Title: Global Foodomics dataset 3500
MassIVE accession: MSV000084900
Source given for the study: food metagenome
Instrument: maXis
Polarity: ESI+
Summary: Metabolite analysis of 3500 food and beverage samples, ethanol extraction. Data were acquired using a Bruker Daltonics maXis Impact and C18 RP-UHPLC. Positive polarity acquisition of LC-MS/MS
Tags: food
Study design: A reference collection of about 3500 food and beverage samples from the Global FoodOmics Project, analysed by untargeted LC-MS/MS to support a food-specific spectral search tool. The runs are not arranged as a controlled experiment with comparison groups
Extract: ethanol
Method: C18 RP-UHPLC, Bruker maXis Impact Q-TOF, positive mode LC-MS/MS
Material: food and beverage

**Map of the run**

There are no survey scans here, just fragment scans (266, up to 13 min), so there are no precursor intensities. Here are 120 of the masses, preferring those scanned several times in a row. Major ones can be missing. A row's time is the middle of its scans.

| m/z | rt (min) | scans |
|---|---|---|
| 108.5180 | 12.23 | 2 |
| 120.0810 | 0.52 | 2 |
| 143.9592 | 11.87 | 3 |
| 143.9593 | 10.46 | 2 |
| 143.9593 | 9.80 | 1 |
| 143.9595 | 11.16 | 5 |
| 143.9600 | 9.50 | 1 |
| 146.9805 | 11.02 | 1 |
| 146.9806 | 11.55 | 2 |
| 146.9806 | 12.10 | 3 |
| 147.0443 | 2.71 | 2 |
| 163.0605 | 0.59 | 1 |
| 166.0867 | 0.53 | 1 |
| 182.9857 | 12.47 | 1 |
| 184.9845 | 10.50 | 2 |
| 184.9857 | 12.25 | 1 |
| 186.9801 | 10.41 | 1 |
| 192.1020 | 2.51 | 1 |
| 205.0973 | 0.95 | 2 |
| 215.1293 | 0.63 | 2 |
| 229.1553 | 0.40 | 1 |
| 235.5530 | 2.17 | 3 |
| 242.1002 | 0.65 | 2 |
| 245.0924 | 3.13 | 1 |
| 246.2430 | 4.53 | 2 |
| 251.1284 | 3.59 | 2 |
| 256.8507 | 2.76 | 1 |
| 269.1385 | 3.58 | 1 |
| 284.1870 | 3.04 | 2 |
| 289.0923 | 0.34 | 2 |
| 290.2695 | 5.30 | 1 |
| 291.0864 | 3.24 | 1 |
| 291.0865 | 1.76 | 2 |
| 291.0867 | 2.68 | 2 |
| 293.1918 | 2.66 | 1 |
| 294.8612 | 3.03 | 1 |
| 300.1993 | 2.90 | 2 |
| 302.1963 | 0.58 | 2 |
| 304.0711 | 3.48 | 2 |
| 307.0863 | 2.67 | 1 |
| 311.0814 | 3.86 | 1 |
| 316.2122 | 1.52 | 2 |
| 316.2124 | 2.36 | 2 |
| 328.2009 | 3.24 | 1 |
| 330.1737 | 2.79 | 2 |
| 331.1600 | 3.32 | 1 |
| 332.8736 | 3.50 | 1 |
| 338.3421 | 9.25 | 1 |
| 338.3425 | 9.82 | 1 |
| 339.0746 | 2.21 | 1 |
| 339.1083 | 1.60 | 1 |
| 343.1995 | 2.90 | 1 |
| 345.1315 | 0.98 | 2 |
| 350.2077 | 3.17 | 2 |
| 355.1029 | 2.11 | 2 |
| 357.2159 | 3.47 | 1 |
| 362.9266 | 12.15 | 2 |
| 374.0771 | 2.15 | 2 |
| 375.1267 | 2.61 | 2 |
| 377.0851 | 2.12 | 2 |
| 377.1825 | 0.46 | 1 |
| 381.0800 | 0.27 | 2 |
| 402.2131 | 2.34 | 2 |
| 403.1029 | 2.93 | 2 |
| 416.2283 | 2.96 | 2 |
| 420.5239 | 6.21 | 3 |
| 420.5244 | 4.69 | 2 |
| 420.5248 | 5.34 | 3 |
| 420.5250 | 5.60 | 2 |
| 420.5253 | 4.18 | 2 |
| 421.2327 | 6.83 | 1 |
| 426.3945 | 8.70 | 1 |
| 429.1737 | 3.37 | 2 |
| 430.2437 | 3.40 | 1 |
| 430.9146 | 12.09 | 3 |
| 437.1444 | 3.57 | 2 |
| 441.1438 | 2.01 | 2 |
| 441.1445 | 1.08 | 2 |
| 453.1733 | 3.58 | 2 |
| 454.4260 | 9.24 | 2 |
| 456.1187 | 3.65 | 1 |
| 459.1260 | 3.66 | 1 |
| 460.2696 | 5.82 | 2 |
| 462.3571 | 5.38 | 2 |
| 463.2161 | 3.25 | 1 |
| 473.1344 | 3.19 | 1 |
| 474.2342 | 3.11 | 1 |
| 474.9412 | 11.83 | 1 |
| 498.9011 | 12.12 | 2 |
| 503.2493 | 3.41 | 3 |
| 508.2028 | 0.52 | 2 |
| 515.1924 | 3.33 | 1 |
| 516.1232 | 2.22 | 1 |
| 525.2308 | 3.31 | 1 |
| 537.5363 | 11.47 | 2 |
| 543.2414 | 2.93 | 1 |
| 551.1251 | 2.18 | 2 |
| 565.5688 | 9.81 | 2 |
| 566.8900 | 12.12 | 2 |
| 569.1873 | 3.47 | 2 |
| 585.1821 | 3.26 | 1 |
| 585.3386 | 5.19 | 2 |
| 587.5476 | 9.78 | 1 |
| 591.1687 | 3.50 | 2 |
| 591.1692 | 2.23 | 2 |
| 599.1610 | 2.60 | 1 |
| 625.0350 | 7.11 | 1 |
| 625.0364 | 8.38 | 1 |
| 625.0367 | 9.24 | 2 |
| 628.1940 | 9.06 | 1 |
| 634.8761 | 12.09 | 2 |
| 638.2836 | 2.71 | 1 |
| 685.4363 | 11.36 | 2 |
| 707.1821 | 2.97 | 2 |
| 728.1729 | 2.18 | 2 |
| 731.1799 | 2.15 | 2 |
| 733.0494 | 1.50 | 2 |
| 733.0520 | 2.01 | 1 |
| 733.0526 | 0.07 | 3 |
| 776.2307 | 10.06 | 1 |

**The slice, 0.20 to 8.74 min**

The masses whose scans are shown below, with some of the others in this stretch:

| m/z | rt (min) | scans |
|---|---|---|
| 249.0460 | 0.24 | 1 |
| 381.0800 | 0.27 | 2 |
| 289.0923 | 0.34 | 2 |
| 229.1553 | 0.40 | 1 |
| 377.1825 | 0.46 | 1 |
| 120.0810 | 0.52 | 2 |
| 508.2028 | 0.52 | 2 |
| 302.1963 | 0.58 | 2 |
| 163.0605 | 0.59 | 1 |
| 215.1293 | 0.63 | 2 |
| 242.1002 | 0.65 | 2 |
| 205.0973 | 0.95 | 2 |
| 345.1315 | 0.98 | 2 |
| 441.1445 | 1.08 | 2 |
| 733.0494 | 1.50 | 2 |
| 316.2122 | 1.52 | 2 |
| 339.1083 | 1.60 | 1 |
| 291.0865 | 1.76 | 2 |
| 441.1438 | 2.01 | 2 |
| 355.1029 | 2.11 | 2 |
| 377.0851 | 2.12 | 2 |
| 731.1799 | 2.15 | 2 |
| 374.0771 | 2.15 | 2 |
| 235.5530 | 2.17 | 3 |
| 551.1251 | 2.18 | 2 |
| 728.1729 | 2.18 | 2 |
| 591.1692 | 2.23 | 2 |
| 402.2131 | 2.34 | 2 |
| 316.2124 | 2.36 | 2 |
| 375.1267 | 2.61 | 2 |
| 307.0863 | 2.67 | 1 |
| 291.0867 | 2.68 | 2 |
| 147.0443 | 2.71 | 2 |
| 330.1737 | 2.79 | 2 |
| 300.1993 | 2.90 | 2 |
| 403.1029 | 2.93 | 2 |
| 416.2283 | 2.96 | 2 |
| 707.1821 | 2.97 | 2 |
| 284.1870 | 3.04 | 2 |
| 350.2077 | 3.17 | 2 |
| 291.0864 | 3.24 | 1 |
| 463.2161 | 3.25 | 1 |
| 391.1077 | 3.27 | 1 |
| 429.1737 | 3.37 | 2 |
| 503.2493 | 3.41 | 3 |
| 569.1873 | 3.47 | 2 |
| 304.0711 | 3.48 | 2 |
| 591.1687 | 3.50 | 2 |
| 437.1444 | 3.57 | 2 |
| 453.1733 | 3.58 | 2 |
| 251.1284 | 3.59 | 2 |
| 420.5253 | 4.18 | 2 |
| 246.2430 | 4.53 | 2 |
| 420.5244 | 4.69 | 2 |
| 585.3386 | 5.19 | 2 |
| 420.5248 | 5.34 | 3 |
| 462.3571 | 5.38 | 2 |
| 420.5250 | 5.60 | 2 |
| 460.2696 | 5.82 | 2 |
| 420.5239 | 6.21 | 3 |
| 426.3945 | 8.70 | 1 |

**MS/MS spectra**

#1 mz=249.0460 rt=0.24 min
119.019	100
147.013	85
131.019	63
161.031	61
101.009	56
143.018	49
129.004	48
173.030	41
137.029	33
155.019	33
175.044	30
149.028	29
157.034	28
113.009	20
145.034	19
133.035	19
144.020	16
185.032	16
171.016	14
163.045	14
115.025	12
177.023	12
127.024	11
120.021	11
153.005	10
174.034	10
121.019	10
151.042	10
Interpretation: Mass differences fit CH2O2 + H2O to 185.032.

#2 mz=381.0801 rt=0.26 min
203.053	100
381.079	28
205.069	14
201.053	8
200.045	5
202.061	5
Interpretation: Unknown.

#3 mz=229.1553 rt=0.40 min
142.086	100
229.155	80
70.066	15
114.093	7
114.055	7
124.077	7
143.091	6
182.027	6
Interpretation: Tentatively Tmap, CC(C(=O)N1CCCC1C(=O)[O-])[N+](C)(C)C (C11H21N2O3, [M]+). This scan alone may not settle the call.
Assigned peaks: 70.066: C4H8N+ | 114.055: C5H8NO2+ | 142.086: C7H12NO2+ | 229.155: C11H21N2O3+ (precursor)
Ranked candidates for C11H20N2O3 [M]+: Tmap, CC(C(=O)N1CCCC1C(=O)[O-])[N+](C)(C)C 57% | none of these 43%

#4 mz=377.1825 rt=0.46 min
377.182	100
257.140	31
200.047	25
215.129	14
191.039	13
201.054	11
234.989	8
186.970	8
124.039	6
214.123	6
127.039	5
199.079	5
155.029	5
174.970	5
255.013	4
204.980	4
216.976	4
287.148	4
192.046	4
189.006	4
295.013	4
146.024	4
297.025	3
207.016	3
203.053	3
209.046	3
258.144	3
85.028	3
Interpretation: Mass differences fit C6H10O5 to 215.129. Low-mass fragments fit 85.028 C4H5O2+.

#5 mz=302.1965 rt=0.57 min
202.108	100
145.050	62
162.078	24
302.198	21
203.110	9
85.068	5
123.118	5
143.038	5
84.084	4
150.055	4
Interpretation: Likely CC1(C)CC(O)CC(C)(C)N1CCOC(=O)CCC(=O)O (C15H27NO5, [M+H]+).
Assigned peaks: 123.118: C9H15+ | 145.050: C6H9O4+ (*CCOC(=O)CCC(=O)O) | 150.055: C8H8NO2+ | 202.108: C9H16NO4+ | 302.198: C15H28NO5+ (precursor)
Ranked candidates for C15H27NO5 [M+H]+: CC1(C)CC(O)CC(C)(C)N1CCOC(=O)CCC(=O)O 72% | none of these 28%

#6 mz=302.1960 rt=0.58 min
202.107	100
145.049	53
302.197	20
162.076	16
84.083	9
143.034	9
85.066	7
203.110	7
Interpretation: Likely CC1(C)CC(O)CC(C)(C)N1CCOC(=O)CCC(=O)O (C15H27NO5, [M+H]+).
Assigned peaks: 143.034: C6H7O4+ | 162.076: C6H12NO4+ | 202.107: C9H16NO4+ | 302.197: C15H28NO5+ (precursor)
Ranked candidates for C15H27NO5 [M+H]+: CC1(C)CC(O)CC(C)(C)N1CCOC(=O)CCC(=O)O 72% | none of these 28%

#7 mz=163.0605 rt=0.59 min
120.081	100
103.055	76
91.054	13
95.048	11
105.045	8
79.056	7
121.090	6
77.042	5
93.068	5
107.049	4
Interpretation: Low-mass fragments fit 105.045 C6H5N2+.

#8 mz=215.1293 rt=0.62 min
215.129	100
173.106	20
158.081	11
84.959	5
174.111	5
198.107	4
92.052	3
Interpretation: Composition C12H15N4+; not identified further. This scan alone may not settle the call.

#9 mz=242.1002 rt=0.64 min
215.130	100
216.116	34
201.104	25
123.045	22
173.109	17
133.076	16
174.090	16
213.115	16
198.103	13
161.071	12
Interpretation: Composition C9H17NNaO5+; not identified further. Another ion of the same compound would help confirm this. Much of the strong signal is not assigned to this ion.

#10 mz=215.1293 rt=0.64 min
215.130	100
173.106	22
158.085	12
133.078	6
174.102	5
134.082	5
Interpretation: Composition C12H15N4+; not identified further. This scan alone may not settle the call.

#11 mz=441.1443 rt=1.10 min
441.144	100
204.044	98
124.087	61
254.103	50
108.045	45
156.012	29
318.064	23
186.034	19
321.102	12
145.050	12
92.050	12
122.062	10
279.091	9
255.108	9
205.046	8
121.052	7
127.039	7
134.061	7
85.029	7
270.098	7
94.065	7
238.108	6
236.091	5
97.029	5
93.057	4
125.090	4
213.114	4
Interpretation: Likely Cc1cc(C)nc(NS(=O)(=O)c2ccc(NC3OC(CO)C(O)C(O)C3O)cc2)n1 (C18H24N4O7S, [M+H]+).
Assigned peaks: 85.029: C4H5O2+ | 92.050: C6H6N+ | 94.065: C6H8N+ | 97.029: C5H5O2+ | 108.045: C6H6NO+ | 124.087: C6H10N3+ (*Nc1nc(C)cc(C)n1) | 127.039: C6H7O3+ | 134.061: C8H8NO+ | 145.050: C6H9O4+ | 156.012: C6H6NO2S+ | 238.108: C12H16NO4+ | 254.103: C12H16NO5+ (*c1ccc(NC2OC(CO)C(O)C(O)C2O)cc1) | 270.098: C12H16NO6+ | 318.064: C12H16NO7S+ (*S(=O)(=O)c1ccc(NC2OC(CO)C(O)C(O)C2O)cc1) | 441.144: C18H25N4O7S+ (precursor)
Ranked candidates for C18H24N4O7S [M+H]+: Cc1cc(C)nc(NS(=O)(=O)c2ccc(NC3OC(CO)C(O)C(O)C3O)cc2)n1 77% | none of these 23%

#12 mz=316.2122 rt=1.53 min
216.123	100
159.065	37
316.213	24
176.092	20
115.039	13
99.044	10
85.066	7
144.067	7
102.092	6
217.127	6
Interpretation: Tentatively COC(=O)CCC(=O)OCCN1C(C)(C)CC(O)CC1(C)C (C16H29NO5, [M+H]+).
Assigned peaks: 85.066: C5H9O+ | 99.044: C5H7O2+ | 102.092: C5H12NO+ | 115.039: C5H7O3+ | 144.067: C6H10NO3+ | 159.065: C7H11O4+ | 176.092: C7H14NO4+ | 216.123: C10H18NO4+ | 316.213: C16H30NO5+ (precursor)
Ranked candidates for C16H29NO5 [M+H]+: COC(=O)CCC(=O)OCCN1C(C)(C)CC(O)CC1(C)C 65% | C=C(CC(=O)OC)OOCCN1C(C)(C)CC(O)CC1(C)C 6% | COC(=O)CCC(=O)OCCN1C(C)(C)CCC(O)C1(C)C 3% | none of these 26%

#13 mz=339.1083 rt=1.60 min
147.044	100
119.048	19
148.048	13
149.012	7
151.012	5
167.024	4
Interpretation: Ranked ion formulas (unconfirmed): C17H15N4O4+, score 0.21.

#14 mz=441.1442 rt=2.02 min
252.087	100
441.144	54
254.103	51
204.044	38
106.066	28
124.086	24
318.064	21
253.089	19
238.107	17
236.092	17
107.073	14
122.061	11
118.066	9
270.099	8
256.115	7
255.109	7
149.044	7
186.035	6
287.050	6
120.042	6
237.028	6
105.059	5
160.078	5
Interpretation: Low-mass fragments fit 122.061 C7H8NO+, 118.066 C8H8N+, 106.066 C7H8N+.

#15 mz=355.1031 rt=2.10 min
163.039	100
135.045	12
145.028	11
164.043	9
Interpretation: C16H18O9, seen as [M+H]+. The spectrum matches Chlorogenic Acid, O=C(C=Cc1ccc(O)c(O)c1)OC1CC(O)(C(=O)O)CC(O)C1O (MSI level 2). Ambiguous: Cryptochlorogenic acid (O=C(C=Cc1ccc(O)c(O)c1)OC1C(O)CC(O)(C(=O)O)CC1O) fits too. (Organic oxygen compounds / Organooxygen compounds).
Assigned peaks: 135.045: C8H7O2+ | 145.028: C9H5O2+ | 163.039: C9H7O3+

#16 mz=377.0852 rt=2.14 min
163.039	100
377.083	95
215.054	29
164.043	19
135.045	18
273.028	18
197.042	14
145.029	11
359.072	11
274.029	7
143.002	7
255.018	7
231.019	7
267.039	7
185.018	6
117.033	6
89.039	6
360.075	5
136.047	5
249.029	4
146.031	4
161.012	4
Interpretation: Comes out with scan 15, and the two masses fit one molecule, C16H18O9, as [M+H]+ there and [M+Na]+ here. Tentatively Chlorogenic Acid, O=C(C=Cc1ccc(O)c(O)c1)OC1CC(O)(C(=O)O)CC(O)C1O (C16H18O9, [M+Na]+).
Assigned peaks: 89.039: C7H5+ | 135.045: C8H7O2+ | 145.029: C9H5O2+ | 163.039: C9H7O3+ | 197.042: C7H10NaO5+ | 215.054: C7H12NaO6+ | 377.083: C16H18NaO9+ (precursor)
Ranked candidates for C16H18O9 [M+Na]+: Chlorogenic Acid, O=C(C=Cc1ccc(O)c(O)c1)OC1CC(O)(C(=O)O)CC(O)C1O 55% | Cryptochlorogenic acid, O=C(C=Cc1ccc(O)c(O)c1)OC1C(O)CC(O)(C(=O)O)CC1O 13% | 1-Caffeoylquinic acid, O=C(C=Cc1ccc(O)c(O)c1)OC1(C(=O)O)CC(O)C(O)C(O)C1 5% | none of these 27%

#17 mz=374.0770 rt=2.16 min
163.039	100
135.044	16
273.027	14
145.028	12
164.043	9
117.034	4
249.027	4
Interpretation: No confident match or formula.

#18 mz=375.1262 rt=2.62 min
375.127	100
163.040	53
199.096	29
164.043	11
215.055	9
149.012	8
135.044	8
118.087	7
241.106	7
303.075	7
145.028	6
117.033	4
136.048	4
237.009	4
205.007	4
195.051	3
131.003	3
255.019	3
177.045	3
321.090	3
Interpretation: Best ion formula, uncertain: C14H24NaO10+.
Assigned peaks: 135.044: C8H7O2+ | 163.040: C9H7O3+ | 195.051: C6H11O7+ | 199.096: C8H16NaO4+ | 215.055: C9H11O6+ | 241.106: C10H18NaO5+ | 375.127: C14H24NaO10+ (precursor)

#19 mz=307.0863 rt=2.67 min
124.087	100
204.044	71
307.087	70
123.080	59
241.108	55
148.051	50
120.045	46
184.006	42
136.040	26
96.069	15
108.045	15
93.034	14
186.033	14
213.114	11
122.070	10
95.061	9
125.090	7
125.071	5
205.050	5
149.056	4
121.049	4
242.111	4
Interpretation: Likely Cc1cc(C)nc(NS(=O)(=O)c2ccc(NC=O)cc2)n1 (C13H14N4O3S, [M+H]+). Likely class: Benzene and substituted derivatives.
Assigned peaks: 93.034: C6H5O+ | 95.061: C5H7N2+ | 108.045: C6H6NO+ | 120.045: C7H6NO+ (*c1ccc(NC=O)cc1) | 123.080: C6H9N3+• | 124.087: C6H10N3+ (*Nc1nc(C)cc(C)n1) | 125.071: C6H9N2O+ | 136.040: C7H6NO2+ | 148.051: C7H6N3O+ | 184.006: C7H6NO3S+ (*S(=O)(=O)c1ccc(NC=O)cc1) | 186.033: C6H8N3O2S+ (*S(=O)(=O)Nc1nc(C)cc(C)n1) | 204.044: C6H10N3O3S+ | 213.114: C12H13N4+ | 241.108: C13H13N4O+ | 307.087: C13H15N4O3S+ (precursor)
Ranked candidates for C13H14N4O3S [M+H]+: Cc1cc(C)nc(NS(=O)(=O)c2ccc(NC=O)cc2)n1 72% | none of these 28%

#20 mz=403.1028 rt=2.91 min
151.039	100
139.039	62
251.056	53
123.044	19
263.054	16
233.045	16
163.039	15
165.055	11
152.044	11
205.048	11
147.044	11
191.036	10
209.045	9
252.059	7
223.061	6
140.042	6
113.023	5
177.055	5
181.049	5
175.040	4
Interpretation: C20H19O9+; most likely C20H18O9 as [M+H]+. No structure assigned.
Assigned peaks: 113.023: C5H5O3+ | 123.044: C7H7O2+ | 139.039: C7H7O3+ | 147.044: C9H7O2+ | 151.039: C8H7O3+ | 163.039: C9H7O3+ | 165.055: C9H9O3+ | 175.040: C10H7O3+ | 177.055: C10H9O3+ | 181.049: C9H9O4+ | 191.036: C10H7O4+ | 209.045: C10H9O5+ | 223.061: C11H11O5+ | 233.045: C12H9O5+ | 251.056: C12H11O6+
Ranked candidates for C20H18O9 [M+H]+: O=C1COC(Cc2c(O)cc(O)c3c2OC(c2ccc(O)c(O)c2)C(O)C3)=C1O 15% | O=C1COC(Cc2c(O)cc3c(c2O)CC(O)C(c2ccc(O)c(O)c2)O3)=C1O 10% | none of these 75%

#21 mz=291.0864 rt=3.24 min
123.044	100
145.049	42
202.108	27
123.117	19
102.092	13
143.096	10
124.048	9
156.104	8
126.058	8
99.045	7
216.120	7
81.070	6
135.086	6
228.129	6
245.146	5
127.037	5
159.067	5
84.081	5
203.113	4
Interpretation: C15H15O6+; most likely C15H14O6 as [M+H]+. No structure assigned.
Assigned peaks: 81.070: C6H9+ | 99.045: C5H7O2+ | 123.044: C7H7O2+ | 145.049: C6H9O4+
Ranked candidates for C15H14O6 [M+H]+: 3-Hydroxyphloretin, O=C(CCc1ccc(O)c(O)c1)c1c(O)cc(O)cc1O 11% | none of these 89%

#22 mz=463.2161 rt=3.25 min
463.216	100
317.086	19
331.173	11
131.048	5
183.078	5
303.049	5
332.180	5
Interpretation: C19H36NaO11+; most likely C19H36O11 as [M+Na]+. No structure assigned.
Assigned peaks: 317.086: C11H18NaO9+ | 331.173: C14H28NaO7+ | 463.216: C19H36NaO11+ (precursor)

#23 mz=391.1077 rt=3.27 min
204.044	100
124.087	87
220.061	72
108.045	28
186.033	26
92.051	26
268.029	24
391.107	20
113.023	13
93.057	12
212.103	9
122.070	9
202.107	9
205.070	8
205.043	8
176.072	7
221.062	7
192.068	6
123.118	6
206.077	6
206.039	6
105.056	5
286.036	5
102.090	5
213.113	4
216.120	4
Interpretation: C17H19N4O5S+; most likely C17H18N4O5S as [M+H]+. No structure assigned. Likely class: Benzene and substituted derivatives.
Assigned peaks: 92.051: C6H6N+ | 108.045: C6H6NO+ | 113.023: C5H5O3+ | 123.118: C9H15+ | 124.087: C6H10N3+ | 176.072: C10H10NO2+ | 186.033: C6H8N3O2S+ | 205.043: C10H9N2OS+ | 206.039: C9H8N3OS+ | 206.077: C6H12N3O5+ | 212.103: C9H14N3O3+ | 220.061: C11H10NO4+ | 268.029: C11H10NO5S+ | 391.107: C17H19N4O5S+ (precursor)

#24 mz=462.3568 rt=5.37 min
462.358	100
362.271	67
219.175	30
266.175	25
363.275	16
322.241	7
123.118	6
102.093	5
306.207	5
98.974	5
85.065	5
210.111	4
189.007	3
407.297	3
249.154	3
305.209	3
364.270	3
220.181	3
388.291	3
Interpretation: C28H48NO4+; most likely C28H47NO4 as [M+H]+. No structure assigned.
Assigned peaks: 85.065: C5H9O+ | 123.118: C9H15+ | 219.175: C15H23O+ | 266.175: C15H24NO3+ | 306.207: C18H28NO3+ | 362.271: C22H36NO3+ | 462.358: C28H48NO4+ (precursor)
Ranked candidates for C28H47NO4 [M+H]+: CC(C)(C)c1cc(CCC(=O)OCCN2C(C)(C)CC(O)CC2(C)C)cc(C(C)(C)C)c1O (in silico) 21% | CC(C)(C)c1cc(CCC(=O)OC2CC(C)(C)N(CCO)C(C)(C)C2)cc(C(C)(C)C)c1O 4% | CCCCc1cc(CCC(=O)OCCN2C(C)(C)CC(O)CC2(C)C)cc(CCCC)c1O 4% | none of these 71%

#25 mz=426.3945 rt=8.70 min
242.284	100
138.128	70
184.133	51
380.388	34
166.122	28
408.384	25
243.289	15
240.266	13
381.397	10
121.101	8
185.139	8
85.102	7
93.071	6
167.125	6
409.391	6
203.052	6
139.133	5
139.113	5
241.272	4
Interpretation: C26H52NO3+; most likely C26H51NO3 as [M+H]+. No structure assigned. Likely class: Fatty Acyls.
Assigned peaks: 85.102: C6H13+ | 93.071: C7H9+ | 121.101: C9H13+ | 138.128: C9H16N+ | 139.113: C9H15O+ | 166.122: C10H16NO+ | 184.133: C10H18NO2+ | 242.284: C16H36N+ | 380.388: C25H50NO+ | 408.384: C26H50NO2+
Ranked candidates for C26H51NO3 [M+H]+: CCCCCCCCCCCCCCCCNC(=O)CCCCCCCCC(=O)O (in silico) 18% | none of these 82%

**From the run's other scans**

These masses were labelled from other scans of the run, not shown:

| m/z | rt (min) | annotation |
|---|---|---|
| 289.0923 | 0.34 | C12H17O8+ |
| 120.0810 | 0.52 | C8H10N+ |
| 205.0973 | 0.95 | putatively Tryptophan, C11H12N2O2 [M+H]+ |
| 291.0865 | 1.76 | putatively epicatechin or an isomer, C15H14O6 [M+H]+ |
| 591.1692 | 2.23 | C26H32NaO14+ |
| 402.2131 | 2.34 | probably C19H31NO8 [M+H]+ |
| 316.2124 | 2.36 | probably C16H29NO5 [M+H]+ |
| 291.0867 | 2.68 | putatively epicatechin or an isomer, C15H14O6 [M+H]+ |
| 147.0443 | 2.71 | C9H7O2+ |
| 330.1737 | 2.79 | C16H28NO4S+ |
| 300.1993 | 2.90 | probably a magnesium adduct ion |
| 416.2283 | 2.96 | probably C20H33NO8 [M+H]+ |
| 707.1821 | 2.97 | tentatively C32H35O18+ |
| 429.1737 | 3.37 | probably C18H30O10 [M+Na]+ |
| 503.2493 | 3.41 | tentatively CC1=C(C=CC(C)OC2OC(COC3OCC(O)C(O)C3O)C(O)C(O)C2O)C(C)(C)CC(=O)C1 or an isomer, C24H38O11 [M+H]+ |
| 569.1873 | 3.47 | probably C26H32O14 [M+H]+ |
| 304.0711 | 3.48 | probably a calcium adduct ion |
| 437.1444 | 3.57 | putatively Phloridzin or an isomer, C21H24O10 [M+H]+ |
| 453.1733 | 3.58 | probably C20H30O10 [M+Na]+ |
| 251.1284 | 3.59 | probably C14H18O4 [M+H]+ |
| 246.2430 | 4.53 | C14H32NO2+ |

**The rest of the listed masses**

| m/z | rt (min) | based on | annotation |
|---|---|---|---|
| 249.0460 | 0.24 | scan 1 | unlabelled |
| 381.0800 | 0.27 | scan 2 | unlabelled |
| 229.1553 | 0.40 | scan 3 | tentatively Tmap, C11H21N2O3 [M]+ |
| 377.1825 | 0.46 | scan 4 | unlabelled |
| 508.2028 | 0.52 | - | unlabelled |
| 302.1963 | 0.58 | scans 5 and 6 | likely CC1(C)CC(O)CC(C)(C)N1CCOC(=O)CCC(=O)O, C15H27NO5 [M+H]+, usually a lab contaminant |
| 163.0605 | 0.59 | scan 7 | unlabelled |
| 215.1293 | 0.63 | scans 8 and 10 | probably C12H15N4+ |
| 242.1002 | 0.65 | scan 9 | probably C9H17NNaO5+ (the spectrum may be mixed) |
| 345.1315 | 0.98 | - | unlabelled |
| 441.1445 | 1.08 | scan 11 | likely Cc1cc(C)nc(NS(=O)(=O)c2ccc(NC3OC(CO)C(O)C(O)C3O)cc2)n1, C18H24N4O7S [M+H]+ |
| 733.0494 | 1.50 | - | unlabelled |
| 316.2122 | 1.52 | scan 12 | tentatively COC(=O)CCC(=O)OCCN1C(C)(C)CC(O)CC1(C)C, C16H29NO5 [M+H]+, usually a lab contaminant |
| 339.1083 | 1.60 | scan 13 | unlabelled |
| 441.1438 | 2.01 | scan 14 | unlabelled |
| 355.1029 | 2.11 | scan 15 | putatively Chlorogenic Acid or an isomer, C16H18O9 [M+H]+ |
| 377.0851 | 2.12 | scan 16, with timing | probably [M+Na]+ of the molecule that gives 355.1029 (putatively Chlorogenic Acid or an isomer) |
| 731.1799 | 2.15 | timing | probably [2M+Na]+ of the molecule that gives 355.1029 (putatively Chlorogenic Acid or an isomer) |
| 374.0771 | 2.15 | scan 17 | unlabelled |
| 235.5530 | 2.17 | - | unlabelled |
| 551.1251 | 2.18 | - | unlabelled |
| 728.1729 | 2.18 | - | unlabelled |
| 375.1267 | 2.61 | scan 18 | tentatively C14H24NaO10+ |
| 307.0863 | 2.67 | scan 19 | likely Cc1cc(C)nc(NS(=O)(=O)c2ccc(NC=O)cc2)n1, C13H14N4O3S [M+H]+ |
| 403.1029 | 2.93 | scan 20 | probably C20H18O9 [M+H]+ |
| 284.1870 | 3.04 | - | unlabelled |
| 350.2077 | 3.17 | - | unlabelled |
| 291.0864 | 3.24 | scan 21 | probably C15H14O6 [M+H]+ |
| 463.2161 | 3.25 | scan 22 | probably C19H36O11 [M+Na]+ |
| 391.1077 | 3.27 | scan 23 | probably C17H18N4O5S [M+H]+ |
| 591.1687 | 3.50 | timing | probably [M+Na]+ of the molecule that gives 569.1873 (C26H32O14) |
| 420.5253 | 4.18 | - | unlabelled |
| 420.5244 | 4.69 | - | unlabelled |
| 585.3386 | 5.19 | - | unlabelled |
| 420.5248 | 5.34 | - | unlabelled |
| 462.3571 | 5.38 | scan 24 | probably C28H47NO4 [M+H]+ |
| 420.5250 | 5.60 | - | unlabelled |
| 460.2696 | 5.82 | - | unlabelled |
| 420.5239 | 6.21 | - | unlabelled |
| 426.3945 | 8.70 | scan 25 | probably C26H51NO3 [M+H]+ |

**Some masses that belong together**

- At 2.11 min, 3 masses probably come from one molecule, putatively Chlorogenic Acid or an isomer (C16H18O9): 355.1029 [M+H]+, 377.0851 [M+Na]+ and 731.1799 [2M+Na]+.
- At 3.47 min, 2 masses probably come from one molecule, C26H32O14: 569.1873 [M+H]+ and 591.1687 [M+Na]+.